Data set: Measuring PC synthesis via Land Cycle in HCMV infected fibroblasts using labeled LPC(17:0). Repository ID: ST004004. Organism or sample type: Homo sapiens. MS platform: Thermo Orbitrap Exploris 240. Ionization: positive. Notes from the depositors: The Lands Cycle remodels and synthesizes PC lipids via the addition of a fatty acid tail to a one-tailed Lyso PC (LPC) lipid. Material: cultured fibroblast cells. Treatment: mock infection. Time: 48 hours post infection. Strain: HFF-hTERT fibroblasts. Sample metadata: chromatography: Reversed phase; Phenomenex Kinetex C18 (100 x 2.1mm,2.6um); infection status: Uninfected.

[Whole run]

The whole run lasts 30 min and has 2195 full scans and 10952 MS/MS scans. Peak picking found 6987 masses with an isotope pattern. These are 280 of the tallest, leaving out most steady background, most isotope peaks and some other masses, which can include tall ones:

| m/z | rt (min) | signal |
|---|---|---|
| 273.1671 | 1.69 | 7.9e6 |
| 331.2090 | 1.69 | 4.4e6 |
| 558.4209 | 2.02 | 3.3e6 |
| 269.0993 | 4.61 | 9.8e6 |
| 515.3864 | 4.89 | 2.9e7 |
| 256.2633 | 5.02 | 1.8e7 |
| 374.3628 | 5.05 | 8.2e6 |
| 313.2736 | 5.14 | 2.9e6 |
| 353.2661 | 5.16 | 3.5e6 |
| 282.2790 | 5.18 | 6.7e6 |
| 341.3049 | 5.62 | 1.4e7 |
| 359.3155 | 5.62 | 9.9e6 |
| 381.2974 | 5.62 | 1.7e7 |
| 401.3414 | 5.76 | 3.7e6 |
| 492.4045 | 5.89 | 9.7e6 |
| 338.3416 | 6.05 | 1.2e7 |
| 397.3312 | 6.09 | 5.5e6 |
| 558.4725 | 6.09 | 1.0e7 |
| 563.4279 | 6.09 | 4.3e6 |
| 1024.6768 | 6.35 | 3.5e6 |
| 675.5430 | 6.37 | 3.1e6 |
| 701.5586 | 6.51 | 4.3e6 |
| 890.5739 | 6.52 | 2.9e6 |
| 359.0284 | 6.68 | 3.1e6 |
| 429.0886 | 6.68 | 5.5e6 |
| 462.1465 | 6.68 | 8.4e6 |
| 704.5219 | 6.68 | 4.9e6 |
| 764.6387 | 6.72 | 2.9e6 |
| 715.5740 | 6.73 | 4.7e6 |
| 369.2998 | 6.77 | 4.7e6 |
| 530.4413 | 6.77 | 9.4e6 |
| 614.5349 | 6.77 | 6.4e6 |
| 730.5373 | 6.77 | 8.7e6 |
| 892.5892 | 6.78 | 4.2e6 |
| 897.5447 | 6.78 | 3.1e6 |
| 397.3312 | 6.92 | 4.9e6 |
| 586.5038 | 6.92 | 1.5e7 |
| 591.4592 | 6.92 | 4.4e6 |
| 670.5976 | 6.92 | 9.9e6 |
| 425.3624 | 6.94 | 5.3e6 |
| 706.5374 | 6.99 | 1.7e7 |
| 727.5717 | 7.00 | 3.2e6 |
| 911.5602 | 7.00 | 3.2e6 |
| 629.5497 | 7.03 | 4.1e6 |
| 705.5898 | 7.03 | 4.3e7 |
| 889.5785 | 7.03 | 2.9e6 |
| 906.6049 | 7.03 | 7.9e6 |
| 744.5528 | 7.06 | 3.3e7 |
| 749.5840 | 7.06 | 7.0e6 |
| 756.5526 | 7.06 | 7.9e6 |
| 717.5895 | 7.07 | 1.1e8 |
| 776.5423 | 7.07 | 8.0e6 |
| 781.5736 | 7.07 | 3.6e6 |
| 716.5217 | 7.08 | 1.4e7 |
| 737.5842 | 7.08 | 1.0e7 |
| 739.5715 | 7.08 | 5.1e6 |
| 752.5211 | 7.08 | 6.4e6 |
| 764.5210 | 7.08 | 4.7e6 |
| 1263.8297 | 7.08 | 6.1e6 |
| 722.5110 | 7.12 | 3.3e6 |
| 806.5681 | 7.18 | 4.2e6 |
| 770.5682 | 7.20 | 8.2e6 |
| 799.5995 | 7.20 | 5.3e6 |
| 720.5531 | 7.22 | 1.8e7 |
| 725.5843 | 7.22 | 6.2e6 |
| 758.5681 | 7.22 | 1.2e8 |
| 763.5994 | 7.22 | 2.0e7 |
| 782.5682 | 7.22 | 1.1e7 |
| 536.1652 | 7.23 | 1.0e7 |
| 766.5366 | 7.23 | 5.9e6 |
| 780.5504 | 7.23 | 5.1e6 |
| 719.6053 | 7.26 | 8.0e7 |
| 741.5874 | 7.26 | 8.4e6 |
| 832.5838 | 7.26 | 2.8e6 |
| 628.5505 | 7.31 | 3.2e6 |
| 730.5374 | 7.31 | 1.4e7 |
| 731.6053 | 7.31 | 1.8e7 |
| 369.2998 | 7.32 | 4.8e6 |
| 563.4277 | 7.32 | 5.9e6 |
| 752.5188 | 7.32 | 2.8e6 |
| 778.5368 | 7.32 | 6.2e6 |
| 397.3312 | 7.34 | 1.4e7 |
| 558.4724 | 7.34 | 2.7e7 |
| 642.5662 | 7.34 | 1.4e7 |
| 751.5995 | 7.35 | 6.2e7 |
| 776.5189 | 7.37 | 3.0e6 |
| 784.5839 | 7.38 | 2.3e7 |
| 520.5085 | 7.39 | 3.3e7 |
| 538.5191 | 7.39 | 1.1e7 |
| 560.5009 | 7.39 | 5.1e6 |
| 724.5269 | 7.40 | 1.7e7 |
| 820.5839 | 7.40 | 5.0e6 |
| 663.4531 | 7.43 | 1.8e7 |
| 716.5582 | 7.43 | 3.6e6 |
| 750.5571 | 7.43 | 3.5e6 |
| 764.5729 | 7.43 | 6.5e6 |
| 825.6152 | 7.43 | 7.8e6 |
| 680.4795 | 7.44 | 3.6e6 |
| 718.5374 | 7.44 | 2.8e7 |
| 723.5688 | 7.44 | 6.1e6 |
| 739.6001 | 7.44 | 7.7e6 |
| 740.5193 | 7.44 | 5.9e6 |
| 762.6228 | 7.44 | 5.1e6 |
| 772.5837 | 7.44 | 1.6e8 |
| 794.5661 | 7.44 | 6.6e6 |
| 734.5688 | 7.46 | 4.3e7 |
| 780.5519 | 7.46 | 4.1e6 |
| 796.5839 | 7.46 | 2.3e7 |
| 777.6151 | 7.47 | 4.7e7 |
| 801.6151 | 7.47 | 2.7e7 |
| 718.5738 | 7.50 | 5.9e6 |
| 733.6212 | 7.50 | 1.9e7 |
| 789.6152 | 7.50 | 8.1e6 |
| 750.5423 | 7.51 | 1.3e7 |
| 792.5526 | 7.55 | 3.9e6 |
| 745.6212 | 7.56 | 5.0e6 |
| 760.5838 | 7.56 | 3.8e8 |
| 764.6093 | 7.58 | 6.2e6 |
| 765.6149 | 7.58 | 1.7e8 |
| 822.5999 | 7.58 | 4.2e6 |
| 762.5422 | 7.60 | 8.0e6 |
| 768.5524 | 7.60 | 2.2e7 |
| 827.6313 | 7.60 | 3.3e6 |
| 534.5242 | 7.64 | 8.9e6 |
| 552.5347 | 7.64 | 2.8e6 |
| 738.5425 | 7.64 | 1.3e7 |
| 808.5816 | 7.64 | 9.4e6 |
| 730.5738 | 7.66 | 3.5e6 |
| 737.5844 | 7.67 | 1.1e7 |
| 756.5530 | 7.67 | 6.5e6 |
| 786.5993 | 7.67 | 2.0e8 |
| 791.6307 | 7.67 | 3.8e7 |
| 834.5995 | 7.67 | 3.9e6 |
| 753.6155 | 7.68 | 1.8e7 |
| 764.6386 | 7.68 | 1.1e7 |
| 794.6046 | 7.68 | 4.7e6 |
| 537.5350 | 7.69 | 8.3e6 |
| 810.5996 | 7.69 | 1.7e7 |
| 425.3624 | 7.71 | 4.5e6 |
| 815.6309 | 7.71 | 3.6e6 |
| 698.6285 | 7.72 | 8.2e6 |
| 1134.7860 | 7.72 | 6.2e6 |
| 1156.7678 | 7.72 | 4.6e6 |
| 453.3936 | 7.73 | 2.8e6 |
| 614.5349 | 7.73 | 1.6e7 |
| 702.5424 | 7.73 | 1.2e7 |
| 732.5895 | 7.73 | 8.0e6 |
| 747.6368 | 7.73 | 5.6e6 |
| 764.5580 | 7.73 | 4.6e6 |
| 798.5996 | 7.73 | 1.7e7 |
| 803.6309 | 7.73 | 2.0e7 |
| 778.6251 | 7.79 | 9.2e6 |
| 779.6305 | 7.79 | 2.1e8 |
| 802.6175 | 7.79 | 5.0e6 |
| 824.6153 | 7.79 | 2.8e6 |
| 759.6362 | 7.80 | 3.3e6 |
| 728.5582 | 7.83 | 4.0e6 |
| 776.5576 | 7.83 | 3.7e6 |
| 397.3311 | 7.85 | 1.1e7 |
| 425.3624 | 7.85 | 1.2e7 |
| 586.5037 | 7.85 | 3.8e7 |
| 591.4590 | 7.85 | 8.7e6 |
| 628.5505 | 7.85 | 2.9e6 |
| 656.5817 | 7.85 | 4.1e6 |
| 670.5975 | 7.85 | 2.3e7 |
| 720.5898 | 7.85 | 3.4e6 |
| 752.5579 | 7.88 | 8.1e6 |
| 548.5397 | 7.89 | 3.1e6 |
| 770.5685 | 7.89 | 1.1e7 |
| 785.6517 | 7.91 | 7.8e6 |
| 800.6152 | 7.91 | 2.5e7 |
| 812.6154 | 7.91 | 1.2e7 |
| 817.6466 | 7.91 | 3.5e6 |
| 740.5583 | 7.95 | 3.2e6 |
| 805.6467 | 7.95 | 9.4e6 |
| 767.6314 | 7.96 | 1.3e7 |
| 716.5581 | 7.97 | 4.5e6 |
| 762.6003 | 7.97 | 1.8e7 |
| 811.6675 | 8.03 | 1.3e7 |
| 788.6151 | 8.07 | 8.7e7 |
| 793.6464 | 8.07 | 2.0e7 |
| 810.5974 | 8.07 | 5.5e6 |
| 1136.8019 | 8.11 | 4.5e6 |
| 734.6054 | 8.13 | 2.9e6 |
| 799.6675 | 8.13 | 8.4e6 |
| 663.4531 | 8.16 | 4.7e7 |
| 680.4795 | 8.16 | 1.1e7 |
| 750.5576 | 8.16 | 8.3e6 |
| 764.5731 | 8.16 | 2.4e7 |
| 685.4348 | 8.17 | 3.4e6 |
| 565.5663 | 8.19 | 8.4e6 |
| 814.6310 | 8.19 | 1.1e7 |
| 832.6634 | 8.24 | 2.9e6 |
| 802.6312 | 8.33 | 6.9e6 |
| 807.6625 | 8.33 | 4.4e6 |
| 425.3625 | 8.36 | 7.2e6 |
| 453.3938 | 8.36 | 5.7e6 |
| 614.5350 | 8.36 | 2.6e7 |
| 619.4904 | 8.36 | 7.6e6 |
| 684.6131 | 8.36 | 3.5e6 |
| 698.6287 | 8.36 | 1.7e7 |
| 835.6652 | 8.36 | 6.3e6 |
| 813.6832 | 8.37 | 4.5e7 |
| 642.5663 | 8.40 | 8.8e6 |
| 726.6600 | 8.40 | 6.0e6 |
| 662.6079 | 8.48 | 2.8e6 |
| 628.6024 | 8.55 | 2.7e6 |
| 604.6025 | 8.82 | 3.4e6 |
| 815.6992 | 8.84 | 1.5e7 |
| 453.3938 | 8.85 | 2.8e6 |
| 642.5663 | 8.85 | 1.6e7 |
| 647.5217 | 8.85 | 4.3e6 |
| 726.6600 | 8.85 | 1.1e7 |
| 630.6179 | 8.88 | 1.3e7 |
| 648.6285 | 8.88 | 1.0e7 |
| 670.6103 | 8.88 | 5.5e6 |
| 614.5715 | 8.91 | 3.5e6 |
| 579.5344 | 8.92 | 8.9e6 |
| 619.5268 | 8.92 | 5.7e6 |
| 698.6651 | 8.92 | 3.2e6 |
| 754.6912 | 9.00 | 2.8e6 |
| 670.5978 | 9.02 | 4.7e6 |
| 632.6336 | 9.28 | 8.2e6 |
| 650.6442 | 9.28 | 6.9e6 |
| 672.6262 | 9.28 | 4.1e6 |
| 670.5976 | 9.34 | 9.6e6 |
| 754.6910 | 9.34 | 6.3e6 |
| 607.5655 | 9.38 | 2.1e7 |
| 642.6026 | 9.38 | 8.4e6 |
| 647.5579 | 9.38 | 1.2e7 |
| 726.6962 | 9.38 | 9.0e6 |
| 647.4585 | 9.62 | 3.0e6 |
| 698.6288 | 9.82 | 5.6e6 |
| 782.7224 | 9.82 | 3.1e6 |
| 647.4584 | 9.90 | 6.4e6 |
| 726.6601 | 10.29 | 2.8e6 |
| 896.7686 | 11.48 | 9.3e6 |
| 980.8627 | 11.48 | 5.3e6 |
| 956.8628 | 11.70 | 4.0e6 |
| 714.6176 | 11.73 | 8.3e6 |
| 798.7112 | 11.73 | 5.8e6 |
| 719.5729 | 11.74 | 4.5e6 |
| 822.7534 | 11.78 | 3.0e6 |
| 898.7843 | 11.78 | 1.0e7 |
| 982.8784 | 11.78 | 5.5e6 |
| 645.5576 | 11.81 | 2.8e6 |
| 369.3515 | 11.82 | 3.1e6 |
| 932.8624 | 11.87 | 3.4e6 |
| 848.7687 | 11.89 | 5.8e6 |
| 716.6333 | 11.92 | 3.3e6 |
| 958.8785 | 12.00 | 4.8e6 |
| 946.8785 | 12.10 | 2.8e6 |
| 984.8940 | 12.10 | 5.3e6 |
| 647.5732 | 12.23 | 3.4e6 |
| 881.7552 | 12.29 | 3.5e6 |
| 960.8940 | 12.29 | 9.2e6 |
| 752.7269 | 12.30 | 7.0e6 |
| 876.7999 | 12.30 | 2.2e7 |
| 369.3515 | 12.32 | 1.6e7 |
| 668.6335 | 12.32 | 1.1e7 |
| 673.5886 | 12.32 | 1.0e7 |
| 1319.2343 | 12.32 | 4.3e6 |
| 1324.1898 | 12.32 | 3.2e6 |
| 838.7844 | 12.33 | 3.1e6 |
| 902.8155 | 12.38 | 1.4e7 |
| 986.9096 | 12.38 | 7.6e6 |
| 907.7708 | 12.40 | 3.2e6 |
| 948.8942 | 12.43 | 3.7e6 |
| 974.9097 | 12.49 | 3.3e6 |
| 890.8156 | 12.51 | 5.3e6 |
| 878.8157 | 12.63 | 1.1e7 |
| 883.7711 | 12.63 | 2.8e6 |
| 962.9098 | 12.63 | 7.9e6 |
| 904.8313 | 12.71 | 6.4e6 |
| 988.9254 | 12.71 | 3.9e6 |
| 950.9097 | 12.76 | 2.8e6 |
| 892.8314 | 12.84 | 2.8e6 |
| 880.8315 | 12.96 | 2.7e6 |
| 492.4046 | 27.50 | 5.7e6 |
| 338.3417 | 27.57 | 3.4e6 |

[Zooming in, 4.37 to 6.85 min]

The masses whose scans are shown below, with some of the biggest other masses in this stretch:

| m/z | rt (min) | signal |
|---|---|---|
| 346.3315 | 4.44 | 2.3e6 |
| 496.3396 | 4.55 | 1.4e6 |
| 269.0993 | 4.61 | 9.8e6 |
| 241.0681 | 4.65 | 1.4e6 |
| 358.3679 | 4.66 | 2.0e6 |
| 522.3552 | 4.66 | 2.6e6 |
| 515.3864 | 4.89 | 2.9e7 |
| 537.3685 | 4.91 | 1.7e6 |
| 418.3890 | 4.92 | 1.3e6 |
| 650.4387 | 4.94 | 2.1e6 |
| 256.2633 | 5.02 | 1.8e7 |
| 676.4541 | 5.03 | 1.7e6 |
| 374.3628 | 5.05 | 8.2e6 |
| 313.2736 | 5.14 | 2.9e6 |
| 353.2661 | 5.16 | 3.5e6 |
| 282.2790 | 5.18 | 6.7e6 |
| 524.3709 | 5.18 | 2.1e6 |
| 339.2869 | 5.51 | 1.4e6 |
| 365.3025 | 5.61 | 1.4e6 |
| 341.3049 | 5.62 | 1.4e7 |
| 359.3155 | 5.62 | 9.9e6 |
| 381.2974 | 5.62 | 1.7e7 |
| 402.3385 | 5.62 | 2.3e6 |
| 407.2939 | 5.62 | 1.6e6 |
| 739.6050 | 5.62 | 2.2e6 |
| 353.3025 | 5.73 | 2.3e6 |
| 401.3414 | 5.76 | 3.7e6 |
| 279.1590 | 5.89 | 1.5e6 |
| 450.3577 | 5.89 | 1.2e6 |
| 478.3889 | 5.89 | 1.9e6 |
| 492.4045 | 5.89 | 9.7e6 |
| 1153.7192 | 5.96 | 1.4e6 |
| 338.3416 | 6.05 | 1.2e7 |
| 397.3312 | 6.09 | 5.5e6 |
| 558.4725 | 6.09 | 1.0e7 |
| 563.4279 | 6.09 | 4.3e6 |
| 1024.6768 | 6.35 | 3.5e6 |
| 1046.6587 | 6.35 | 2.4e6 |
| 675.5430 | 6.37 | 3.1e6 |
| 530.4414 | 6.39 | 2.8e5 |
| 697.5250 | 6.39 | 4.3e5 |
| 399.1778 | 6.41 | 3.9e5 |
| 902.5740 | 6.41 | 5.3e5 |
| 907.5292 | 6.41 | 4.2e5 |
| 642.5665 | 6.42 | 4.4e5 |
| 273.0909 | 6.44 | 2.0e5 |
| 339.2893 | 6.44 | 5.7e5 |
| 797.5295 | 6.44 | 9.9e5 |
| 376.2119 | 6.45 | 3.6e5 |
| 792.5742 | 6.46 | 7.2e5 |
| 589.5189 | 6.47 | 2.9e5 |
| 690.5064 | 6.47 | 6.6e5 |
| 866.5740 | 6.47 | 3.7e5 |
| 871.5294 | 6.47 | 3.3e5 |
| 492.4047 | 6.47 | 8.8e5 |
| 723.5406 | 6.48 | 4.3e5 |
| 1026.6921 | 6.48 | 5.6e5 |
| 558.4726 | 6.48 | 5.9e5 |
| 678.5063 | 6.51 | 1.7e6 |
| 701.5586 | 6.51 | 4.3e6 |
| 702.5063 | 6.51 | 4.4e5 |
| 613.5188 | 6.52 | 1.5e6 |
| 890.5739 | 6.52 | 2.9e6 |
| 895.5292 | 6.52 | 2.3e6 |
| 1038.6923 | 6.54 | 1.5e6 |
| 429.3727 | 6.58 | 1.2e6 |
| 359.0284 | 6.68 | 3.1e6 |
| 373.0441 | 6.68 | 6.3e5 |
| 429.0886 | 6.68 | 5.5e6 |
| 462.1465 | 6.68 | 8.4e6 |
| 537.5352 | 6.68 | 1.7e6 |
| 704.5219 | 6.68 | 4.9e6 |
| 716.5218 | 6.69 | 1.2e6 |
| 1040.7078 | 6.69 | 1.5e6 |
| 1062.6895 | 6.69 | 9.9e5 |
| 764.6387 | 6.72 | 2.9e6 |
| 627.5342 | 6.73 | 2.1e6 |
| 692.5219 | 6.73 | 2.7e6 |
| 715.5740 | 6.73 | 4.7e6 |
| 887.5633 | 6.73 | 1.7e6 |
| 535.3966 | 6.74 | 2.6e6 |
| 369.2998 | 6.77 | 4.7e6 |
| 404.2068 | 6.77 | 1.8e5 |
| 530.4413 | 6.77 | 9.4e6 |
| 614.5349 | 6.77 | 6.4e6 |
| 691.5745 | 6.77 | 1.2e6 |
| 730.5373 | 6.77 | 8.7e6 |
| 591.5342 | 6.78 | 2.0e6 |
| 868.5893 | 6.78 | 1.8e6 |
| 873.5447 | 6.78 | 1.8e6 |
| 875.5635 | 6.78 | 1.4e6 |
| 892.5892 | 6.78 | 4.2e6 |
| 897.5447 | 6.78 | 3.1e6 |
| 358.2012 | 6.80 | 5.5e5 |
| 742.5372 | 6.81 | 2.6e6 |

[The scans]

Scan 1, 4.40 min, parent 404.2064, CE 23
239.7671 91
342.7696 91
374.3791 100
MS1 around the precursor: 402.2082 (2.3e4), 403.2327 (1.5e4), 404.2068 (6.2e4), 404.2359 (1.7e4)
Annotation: Ion formula probably C22H30NO6+.

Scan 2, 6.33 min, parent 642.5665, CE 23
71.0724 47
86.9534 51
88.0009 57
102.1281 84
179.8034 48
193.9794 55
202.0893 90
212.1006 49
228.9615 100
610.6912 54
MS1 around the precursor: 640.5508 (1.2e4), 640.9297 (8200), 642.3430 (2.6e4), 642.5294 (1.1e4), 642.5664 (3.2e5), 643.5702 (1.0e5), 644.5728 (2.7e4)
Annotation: Ion formula probably C38H76NO6+. This scan alone may not settle the call. Much of the strong signal is not assigned to this ion.

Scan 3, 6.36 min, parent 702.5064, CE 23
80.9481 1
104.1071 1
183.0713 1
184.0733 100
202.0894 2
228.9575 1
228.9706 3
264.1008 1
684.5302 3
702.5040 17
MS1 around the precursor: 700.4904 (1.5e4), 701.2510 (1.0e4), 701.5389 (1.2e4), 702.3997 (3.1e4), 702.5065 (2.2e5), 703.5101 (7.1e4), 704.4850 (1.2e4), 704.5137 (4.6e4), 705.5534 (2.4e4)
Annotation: phosphatidylcholine; PC 30:2; C38H72NO8P; [M+H]+. Sum composition; the individual chains are not resolved.
Annotated peaks:
  702.5040 = precursor
  184.0733 = C5H15NO4P+

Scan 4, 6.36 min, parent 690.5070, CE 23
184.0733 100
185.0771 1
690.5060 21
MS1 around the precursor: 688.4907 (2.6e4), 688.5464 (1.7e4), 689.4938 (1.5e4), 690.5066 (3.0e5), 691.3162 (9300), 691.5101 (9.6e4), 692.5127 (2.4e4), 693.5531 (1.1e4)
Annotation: Ion C37H73NO8P+, likely [M+H]+ of C37H72NO8P; structure open. Class: Glycerophospholipids.
Annotated peaks:
  690.5060 = precursor
  184.0733 = C5H15NO4P+

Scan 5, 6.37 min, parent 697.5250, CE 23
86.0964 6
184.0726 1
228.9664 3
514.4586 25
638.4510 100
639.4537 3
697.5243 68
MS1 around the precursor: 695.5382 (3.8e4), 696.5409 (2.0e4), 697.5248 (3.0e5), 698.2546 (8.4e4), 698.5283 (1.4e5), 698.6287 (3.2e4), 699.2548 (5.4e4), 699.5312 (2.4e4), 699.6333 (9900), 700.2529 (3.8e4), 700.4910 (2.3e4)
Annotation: Lipid SM 32:1;O2 (C37H75N2O6P, [M+Na]+); chains and positions are not fixed.
Annotated peaks:
  697.5243 = precursor
  638.4510 = C34H66NNaO6P+ (loss of C3H9N)
  514.4586 = C32H61NNaO2+
  86.0964 = C5H12N+

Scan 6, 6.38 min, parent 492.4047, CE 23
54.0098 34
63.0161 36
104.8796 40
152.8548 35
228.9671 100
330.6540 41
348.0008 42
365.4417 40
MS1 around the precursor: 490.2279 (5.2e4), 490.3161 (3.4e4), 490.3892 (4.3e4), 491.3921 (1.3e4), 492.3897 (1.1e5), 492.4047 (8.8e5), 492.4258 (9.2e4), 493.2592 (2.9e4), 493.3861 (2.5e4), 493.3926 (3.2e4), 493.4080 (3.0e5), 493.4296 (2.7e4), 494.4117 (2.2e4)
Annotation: Ion formula probably C30H54NO4+. This scan alone may not settle the call. Much of the strong signal is not assigned to this ion.

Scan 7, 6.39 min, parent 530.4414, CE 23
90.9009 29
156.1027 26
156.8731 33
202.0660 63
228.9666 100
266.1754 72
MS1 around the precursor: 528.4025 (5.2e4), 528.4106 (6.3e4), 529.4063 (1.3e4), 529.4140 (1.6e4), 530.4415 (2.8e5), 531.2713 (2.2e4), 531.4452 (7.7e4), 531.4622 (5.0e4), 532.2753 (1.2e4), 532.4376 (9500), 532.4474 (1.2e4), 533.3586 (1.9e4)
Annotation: Ion formula probably C30H60NO6+. This scan alone may not settle the call.

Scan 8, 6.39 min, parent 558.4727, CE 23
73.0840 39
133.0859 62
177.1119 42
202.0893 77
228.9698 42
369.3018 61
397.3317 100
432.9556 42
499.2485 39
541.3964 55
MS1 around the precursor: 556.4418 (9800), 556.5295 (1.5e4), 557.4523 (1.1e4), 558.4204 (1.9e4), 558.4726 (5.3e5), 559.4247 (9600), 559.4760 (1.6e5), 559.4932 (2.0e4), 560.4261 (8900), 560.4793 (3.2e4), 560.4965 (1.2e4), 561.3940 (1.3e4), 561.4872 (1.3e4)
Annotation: Ion formula probably C32H64NO6+.

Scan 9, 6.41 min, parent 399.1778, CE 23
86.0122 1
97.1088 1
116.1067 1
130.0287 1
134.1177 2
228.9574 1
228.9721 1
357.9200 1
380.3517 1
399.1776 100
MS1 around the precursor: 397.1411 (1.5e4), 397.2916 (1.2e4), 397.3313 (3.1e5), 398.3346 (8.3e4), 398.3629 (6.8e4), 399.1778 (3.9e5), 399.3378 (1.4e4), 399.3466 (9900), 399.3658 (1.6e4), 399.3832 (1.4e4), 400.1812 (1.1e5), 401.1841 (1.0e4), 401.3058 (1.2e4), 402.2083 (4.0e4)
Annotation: Not annotated.

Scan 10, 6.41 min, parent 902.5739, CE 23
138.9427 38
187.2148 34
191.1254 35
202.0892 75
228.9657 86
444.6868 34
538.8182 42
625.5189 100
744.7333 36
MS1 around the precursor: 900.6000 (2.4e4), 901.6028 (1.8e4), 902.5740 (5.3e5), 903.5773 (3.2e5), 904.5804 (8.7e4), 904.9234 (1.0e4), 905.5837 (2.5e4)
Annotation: Fragments are those of a phosphatidylinositol. Mass fits PI 38:5, C47H81O13P, as [M+NH4]+.
Annotated peaks:
  625.5189 = C41H69O4+
  138.9427 = CO6P+

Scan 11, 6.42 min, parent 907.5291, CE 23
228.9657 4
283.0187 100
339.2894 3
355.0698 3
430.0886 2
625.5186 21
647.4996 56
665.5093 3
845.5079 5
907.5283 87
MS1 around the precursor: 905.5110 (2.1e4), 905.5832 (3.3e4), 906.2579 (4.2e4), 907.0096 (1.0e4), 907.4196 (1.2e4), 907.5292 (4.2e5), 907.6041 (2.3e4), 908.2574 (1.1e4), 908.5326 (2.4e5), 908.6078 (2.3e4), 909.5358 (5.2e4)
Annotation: Comes out with scan 10, and the two masses fit one molecule, C47H81O13P, as [M+NH4]+ there and [M+Na]+ here. The ion is then C47H81NaO13P+.
Annotated peaks:
  907.5283 = precursor
  283.0187 = C6H13NaO9P+

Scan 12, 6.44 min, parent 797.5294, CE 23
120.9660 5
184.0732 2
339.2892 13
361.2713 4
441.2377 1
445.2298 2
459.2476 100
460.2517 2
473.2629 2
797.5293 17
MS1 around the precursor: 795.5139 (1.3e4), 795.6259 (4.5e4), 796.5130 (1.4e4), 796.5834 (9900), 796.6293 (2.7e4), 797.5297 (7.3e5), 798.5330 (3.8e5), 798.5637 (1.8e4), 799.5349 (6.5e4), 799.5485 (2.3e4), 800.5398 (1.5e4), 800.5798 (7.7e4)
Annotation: Ion formula probably C42H79NaO10P+.
Annotated peaks:
  797.5293 = precursor
  459.2476 = C21H41NaO7P+
  339.2892 = C21H39O3+

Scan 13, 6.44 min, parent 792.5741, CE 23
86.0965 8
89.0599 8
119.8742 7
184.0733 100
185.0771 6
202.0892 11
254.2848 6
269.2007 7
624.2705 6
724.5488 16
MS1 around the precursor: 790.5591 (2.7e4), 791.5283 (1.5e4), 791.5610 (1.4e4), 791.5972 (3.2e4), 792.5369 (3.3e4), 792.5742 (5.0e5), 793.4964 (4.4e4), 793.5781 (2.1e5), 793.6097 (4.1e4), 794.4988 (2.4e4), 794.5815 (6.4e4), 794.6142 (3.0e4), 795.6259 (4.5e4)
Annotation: Ion C42H83NO10P+, likely [M+H]+ of C42H82NO10P; structure open.
Annotated peaks:
  724.5488 = C38H79NO9P+ (loss of C4H4O)
  254.2848 = C17H36N+
  184.0733 = C5H15NO4P+
  86.0965 = C5H12N+

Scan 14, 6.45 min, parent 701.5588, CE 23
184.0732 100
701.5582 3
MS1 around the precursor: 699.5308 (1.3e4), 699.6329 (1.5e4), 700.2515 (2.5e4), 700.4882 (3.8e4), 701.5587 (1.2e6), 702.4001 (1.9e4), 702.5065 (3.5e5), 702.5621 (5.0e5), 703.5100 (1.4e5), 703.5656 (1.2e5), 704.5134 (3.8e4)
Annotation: Probably SM 34:2;O2, C39H77N2O6P, as [M+H]+. This scan alone may not settle the call.
Annotated peaks:
  701.5582 = precursor
  184.0732 = C5H15NO4P+

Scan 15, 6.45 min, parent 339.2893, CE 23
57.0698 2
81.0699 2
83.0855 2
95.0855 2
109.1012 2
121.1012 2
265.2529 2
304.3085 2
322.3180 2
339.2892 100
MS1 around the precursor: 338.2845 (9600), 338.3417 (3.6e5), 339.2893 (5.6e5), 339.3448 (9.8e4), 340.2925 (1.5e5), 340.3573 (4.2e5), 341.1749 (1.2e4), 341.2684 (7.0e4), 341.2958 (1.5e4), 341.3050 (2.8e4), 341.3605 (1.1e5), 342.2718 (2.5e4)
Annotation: Elutes with scan 12, whose fragments include this mass, so it may be a piece broken off in the ion source. Going by this scan only: Ion formula C21H39O3+; adduct and structure open.
Annotated peaks:
  339.2892 = precursor
  265.2529 = C18H33O+ (loss of C3H6O2)
  121.1012 = C9H13+
  109.1012 = C8H13+
  95.0855 = C7H11+
  83.0855 = C6H11+
  81.0699 = C6H9+
  57.0698 = C4H9+

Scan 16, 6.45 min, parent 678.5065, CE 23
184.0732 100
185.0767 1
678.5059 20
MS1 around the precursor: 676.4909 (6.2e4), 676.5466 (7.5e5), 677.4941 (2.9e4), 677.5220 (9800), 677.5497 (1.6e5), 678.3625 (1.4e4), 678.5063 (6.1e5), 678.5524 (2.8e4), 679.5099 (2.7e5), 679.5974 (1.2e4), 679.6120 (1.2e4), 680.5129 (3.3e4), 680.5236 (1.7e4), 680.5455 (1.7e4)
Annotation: Lipid PC 28:0 (C36H72NO8P, [M+H]+); chains and positions are not fixed.
Annotated peaks:
  678.5059 = precursor
  184.0732 = C5H15NO4P+

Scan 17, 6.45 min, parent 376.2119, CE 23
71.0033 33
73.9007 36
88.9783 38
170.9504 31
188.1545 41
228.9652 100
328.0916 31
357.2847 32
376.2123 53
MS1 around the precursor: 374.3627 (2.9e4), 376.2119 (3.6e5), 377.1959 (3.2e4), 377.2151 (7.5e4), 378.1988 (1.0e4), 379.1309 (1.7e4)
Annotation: Ion formula probably C21H30NO5+. This ion alone may not settle the call. Much of the strong signal is not assigned to this ion.

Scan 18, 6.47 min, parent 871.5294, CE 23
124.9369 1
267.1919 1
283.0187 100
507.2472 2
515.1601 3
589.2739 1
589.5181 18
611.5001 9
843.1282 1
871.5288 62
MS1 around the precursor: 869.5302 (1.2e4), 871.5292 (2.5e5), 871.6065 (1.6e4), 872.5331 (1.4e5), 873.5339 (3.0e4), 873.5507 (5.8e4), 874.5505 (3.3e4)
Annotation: Ion C44H81NaO13P+, likely [M+Na]+ of C44H81O13P; structure open. Class: Glycerophospholipids.
Annotated peaks:
  871.5288 = precursor
  283.0187 = C6H13NaO9P+

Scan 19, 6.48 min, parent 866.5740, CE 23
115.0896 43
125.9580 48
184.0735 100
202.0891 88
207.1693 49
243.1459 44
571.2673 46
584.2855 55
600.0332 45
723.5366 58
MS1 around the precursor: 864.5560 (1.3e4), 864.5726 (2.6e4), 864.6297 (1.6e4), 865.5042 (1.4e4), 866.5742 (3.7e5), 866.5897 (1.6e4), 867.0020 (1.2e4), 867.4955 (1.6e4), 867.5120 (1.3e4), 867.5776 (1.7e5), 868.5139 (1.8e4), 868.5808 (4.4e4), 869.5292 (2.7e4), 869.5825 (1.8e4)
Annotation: Comes out with scan 18, and together they fit one molecule, C44H81O13P, as [M+Na]+ there and [M+NH4]+ here. So this ion is probably C44H85NO13P+.

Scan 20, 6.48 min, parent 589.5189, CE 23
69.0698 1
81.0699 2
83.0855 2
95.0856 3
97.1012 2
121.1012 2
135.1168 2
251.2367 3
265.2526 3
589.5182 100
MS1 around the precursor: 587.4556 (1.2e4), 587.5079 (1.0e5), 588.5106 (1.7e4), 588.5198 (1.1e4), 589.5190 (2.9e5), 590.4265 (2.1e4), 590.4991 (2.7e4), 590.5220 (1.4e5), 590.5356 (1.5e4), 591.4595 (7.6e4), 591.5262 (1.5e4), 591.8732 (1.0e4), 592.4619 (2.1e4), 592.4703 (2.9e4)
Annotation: Elutes with scan 18, which has this ion among its fragments, so it may be a piece broken off in the ion source. From this scan alone: Ion formula C38H69O4+; adduct and structure open.
Annotated peaks:
  589.5182 = precursor
  265.2526 = C18H33O+
  251.2367 = C17H31O+
  135.1168 = C10H15+
  121.1012 = C9H13+
  97.1012 = C7H13+
  95.0856 = C7H11+
  83.0855 = C6H11+
  81.0699 = C6H9+
  69.0698 = C5H9+

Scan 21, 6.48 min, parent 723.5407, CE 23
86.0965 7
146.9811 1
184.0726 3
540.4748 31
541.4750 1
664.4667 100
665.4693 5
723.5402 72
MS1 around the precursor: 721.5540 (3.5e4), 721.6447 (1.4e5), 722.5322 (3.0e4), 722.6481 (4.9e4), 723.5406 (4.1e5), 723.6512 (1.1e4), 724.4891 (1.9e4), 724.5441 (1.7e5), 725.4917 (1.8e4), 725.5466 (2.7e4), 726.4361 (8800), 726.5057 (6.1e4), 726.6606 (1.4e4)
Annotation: Appears at about the same time as scan 14, and the two masses fit one molecule, C39H77N2O6P, as [M+H]+ there and [M+Na]+ here. A weak lead: SM 34:2;O2, C39H77N2O6P, [M+Na]+.
Annotated peaks:
  723.5402 = precursor
  664.4667 = C36H68NNaO6P+ (loss of C3H9N)
  540.4748 = C34H63NNaO2+
  86.0965 = C5H12N+

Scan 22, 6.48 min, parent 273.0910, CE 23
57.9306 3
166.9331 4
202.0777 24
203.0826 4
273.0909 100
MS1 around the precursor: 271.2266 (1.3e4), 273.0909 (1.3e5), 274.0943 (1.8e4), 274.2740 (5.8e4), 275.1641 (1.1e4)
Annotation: Ion formula probably C19H13O2+.
Annotated peaks:
  273.0909 = precursor
  202.0777 = C16H10+•

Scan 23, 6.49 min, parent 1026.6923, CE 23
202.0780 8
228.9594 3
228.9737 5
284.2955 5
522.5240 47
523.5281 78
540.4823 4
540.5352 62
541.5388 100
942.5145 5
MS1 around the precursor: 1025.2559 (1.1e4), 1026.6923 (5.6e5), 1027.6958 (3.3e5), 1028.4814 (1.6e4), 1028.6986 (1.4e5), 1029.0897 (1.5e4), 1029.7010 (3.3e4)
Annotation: Ion formula probably C52H100NO18+. Much of the strong signal is not assigned to this ion.

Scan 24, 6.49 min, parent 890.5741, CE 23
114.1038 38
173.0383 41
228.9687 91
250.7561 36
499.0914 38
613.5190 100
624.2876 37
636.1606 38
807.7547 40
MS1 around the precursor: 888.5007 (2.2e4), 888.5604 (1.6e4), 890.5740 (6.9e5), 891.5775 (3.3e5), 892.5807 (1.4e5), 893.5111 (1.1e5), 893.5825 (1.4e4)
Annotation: PI 37:4, C46H81O13P, [M+NH4]+; phosphatidylinositol by its class-specific fragments.
Annotated peaks:
  613.5190 = C40H69O4+

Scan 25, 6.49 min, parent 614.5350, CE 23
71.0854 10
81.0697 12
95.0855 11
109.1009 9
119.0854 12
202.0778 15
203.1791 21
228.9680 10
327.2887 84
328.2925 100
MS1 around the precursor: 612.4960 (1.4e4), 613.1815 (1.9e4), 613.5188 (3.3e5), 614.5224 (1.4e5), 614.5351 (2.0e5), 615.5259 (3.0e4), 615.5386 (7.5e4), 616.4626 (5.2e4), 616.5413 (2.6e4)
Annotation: Ion formula C36H72NO6+; adduct and structure open. Class: Glycerolipids. This scan alone may not settle the call.
Annotated peaks:
  327.2887 = C20H39O3+
  203.1791 = C15H23+
  119.0854 = C9H11+
  109.1009 = C8H13+
  95.0855 = C7H11+
  81.0697 = C6H9+
  71.0854 = C5H11+

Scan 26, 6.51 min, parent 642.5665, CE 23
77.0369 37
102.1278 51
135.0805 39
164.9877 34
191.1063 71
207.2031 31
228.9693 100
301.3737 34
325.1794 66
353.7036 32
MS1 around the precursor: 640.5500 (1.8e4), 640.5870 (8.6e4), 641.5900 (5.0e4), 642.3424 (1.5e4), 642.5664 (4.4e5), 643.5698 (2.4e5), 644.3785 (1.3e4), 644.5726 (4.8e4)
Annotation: Ion formula probably C38H76NO6+. This scan alone may not settle the call.

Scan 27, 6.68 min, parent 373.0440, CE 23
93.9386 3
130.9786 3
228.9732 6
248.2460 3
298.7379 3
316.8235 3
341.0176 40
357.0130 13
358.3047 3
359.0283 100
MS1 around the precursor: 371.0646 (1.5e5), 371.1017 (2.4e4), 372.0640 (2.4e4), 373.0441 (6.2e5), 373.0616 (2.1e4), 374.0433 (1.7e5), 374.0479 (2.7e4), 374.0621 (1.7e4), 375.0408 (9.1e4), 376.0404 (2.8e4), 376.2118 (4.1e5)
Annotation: Reads as siloxane background ion.

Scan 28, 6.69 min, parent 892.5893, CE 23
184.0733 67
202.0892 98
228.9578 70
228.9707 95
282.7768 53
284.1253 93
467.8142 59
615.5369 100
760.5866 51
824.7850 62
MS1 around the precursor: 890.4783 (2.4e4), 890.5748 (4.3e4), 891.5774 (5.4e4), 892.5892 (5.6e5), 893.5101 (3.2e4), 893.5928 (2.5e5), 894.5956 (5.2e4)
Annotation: Ion formula probably C46H87NO13P+. This ion alone may not settle the call.

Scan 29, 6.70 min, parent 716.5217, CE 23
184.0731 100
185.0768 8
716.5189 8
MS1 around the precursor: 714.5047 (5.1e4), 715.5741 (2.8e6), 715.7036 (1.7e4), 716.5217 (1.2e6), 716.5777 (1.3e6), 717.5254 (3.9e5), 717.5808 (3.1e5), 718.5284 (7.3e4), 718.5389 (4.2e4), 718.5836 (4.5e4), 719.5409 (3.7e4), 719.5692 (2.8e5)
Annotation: Ion formula probably C39H75NO8P+.
Annotated peaks:
  716.5189 = precursor
  184.0731 = C5H15NO4P+

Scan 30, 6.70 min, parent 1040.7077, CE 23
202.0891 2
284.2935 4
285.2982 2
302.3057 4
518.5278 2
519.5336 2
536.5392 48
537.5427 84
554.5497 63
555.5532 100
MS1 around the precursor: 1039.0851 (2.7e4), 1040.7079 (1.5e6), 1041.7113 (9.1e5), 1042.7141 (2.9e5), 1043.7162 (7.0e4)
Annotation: Ion formula C53H102NO18+; adduct and structure open. Much of the strong signal is not assigned to this ion.

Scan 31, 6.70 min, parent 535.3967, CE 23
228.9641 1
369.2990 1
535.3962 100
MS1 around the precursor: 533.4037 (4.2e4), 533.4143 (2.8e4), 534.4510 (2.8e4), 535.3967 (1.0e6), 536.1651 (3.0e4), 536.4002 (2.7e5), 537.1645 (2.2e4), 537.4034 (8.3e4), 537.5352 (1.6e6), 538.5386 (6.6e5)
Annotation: Ion formula probably C30H56NaO6+.
Annotated peaks:
  535.3962 = precursor
  369.2990 = C22H41O4+

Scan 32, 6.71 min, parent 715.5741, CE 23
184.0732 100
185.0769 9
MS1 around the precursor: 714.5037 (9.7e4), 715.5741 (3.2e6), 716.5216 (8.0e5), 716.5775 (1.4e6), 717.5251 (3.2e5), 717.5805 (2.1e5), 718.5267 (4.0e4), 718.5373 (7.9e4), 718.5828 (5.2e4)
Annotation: Probably SM 35:2;O2, C40H79N2O6P, as [M+H]+.
Annotated peaks:
  184.0732 = C5H15NO4P+

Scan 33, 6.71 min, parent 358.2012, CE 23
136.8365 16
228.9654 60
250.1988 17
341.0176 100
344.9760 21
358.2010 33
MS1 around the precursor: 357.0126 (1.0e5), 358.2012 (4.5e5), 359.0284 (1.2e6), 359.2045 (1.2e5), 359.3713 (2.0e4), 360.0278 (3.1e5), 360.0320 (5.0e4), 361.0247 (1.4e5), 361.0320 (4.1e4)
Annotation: Reads as siloxane background ion.

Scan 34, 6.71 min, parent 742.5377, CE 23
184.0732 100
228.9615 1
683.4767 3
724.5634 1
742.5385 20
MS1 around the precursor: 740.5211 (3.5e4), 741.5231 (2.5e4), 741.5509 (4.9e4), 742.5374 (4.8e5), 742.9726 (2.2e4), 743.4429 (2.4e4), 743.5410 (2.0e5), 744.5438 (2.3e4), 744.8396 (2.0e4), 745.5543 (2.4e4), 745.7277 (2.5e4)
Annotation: Ion formula probably C41H77NO8P+.
Annotated peaks:
  742.5385 = precursor
  184.0732 = C5H15NO4P+

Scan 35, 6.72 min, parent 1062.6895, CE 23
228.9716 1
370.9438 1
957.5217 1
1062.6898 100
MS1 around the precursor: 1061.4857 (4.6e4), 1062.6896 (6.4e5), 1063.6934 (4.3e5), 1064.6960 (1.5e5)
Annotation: Ion formula C53H101NNaO18+; adduct and structure open. This ion alone may not settle the call.

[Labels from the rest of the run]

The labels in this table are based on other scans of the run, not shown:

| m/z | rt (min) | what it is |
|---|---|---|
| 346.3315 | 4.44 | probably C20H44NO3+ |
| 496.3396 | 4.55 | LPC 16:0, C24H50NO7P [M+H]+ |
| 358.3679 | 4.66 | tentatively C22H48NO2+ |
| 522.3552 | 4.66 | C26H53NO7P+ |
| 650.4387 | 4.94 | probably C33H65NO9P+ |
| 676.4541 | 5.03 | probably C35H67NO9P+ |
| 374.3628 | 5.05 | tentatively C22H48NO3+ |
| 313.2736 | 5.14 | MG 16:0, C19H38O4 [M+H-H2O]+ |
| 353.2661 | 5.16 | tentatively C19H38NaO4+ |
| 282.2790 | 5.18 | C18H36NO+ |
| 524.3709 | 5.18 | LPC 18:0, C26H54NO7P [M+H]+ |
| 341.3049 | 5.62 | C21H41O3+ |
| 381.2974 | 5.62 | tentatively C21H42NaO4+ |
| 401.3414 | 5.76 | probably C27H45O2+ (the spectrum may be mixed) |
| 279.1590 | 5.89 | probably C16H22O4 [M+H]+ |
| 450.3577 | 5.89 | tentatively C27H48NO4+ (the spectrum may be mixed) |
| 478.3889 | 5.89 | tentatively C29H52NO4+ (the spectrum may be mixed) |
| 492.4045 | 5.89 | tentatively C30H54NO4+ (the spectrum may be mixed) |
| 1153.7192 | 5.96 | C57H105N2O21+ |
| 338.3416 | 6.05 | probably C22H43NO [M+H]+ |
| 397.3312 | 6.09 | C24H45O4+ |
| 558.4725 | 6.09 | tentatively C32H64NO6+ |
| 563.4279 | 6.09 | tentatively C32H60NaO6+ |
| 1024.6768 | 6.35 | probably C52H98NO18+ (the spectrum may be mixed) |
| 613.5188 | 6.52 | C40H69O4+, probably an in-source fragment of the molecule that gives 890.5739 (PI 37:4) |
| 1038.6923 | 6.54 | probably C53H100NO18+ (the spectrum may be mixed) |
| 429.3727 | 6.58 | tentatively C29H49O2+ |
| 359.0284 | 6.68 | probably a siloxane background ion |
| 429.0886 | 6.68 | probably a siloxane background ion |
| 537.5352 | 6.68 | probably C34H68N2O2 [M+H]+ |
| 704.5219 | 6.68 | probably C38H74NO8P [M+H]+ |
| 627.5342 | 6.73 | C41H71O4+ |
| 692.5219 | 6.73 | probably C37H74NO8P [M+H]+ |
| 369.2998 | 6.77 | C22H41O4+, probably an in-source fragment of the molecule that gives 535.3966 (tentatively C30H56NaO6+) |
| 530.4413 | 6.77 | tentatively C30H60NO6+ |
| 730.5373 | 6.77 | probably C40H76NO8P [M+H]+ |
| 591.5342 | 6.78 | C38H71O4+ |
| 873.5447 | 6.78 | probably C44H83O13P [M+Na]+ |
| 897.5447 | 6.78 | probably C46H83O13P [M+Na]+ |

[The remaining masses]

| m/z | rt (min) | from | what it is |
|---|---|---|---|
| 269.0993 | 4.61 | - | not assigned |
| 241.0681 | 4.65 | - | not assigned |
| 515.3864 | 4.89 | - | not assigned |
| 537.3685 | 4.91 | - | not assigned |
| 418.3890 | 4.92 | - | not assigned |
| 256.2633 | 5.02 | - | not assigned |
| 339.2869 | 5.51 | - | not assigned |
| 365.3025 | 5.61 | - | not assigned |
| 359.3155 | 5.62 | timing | probably [M+H]+ of the molecule that gives 381.2974 (tentatively C21H42O4) |
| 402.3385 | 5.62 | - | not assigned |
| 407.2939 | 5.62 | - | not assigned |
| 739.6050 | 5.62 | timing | probably [2M+Na]+ of the molecule that gives 381.2974 (tentatively C21H42O4) |
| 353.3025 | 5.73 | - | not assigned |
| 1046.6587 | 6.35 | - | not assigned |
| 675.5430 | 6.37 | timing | probably [M+H]+ of the molecule that gives 697.5250 (SM 32:1;O2) |
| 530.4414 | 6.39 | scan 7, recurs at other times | tentatively C30H60NO6+ (perhaps background, or a peak's tail) |
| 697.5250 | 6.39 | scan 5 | SM 32:1;O2, C37H75N2O6P [M+Na]+ |
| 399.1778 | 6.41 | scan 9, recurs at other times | not assigned (perhaps background, or a peak's tail) |
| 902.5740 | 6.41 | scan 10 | PI 38:5, C47H81O13P [M+NH4]+ |
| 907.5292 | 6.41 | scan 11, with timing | probably [M+Na]+ of the molecule that gives 902.5740 (PI 38:5) |
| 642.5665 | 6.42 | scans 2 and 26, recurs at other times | tentatively C38H76NO6+ (the spectrum may be mixed) (perhaps background, or a peak's tail) |
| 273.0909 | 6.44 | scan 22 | tentatively C19H13O2+ |
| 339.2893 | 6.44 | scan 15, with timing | C21H39O3+, probably an in-source fragment of the molecule that gives 797.5295 (tentatively C42H79NaO10P+) |
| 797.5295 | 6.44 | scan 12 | tentatively C42H79NaO10P+ |
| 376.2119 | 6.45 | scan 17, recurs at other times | tentatively C21H30NO5+ (the spectrum may be mixed) (perhaps background, or a peak's tail) |
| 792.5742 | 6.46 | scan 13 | probably C42H82NO10P [M+H]+ |
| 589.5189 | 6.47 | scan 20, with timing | C38H69O4+, probably an in-source fragment of the molecule that gives 871.5294 (C44H81O13P) |
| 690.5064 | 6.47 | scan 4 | probably C37H72NO8P [M+H]+ |
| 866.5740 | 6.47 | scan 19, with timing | probably [M+NH4]+ of the molecule that gives 871.5294 (C44H81O13P) |
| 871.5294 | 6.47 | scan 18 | probably C44H81O13P [M+Na]+ |
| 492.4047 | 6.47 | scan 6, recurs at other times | tentatively C30H54NO4+ (the spectrum may be mixed) (perhaps background, or a peak's tail) |
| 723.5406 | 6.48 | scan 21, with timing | probably [M+Na]+ of the molecule that gives 701.5586 (likely SM 34:2;O2) |
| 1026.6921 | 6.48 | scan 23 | tentatively C52H100NO18+ (the spectrum may be mixed) |
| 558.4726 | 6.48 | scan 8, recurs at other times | tentatively C32H64NO6+ (perhaps background, or a peak's tail) |
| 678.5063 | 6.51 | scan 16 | PC 28:0, C36H72NO8P [M+H]+ |
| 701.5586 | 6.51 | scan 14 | likely SM 34:2;O2, C39H77N2O6P [M+H]+ |
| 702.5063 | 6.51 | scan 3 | PC 30:2, C38H72NO8P [M+H]+ |
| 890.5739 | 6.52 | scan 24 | PI 37:4, C46H81O13P [M+NH4]+ |
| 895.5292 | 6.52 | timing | probably [M+Na]+ of the molecule that gives 890.5739 (PI 37:4) |
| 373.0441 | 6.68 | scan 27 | probably a siloxane background ion |
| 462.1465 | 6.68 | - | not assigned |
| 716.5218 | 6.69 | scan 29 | tentatively C39H75NO8P+ |
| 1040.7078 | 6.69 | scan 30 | probably C53H102NO18+ (the spectrum may be mixed) |
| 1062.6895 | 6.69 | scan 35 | probably C53H101NNaO18+ |
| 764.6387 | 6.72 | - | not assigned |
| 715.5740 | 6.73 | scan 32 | likely SM 35:2;O2, C40H79N2O6P [M+H]+ |
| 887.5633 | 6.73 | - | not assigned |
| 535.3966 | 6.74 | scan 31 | tentatively C30H56NaO6+ |
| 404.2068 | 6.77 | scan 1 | tentatively C22H30NO6+ |
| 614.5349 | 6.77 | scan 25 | probably C36H72NO6+ |
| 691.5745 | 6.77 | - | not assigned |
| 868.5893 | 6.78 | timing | probably [M+NH4]+ of the molecule that gives 873.5447 (C44H83O13P) |
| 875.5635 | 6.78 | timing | probably [M+H]+ of the molecule that gives 897.5447 (C46H83O13P) |
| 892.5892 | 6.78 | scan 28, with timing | probably [M+NH4]+ of the molecule that gives 897.5447 (C46H83O13P) |
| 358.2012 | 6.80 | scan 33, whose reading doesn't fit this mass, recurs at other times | not assigned (perhaps background, or a peak's tail) |
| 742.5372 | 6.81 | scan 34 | tentatively C41H77NO8P+ |

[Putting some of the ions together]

- At 5.62 min, 3 masses probably come from one molecule, C21H42O4: 381.2974 [M+Na]+, 359.3155 [M+H]+ and 739.6050 [2M+Na]+.
- At 6.39 min, 2 masses probably come from one molecule, SM 32:1;O2 (C37H75N2O6P): 697.5250 [M+Na]+ and 675.5430 [M+H]+.
- At 6.41 min, 2 masses probably come from one molecule, PI 38:5 (C47H81O13P): 902.5740 [M+NH4]+ and 907.5292 [M+Na]+.
- At 6.47 min, 3 masses probably come from one molecule, C44H81O13P: 871.5294 [M+Na]+, 866.5740 [M+NH4]+ and 589.5189 fragment.
- At 6.51 min, 2 masses probably come from one molecule, likely SM 34:2;O2 (C39H77N2O6P): 701.5586 [M+H]+ and 723.5406 [M+Na]+.
- At 6.52 min, 3 masses probably come from one molecule, PI 37:4 (C46H81O13P): 890.5739 [M+NH4]+, 895.5292 [M+Na]+ and 613.5188 fragment.
- At 6.78 min, 3 masses probably come from one molecule, C46H83O13P: 897.5447 [M+Na]+, 875.5635 [M+H]+ and 892.5892 [M+NH4]+.
- At 6.78 min, 2 masses probably come from one molecule, C44H83O13P: 873.5447 [M+Na]+ and 868.5893 [M+NH4]+.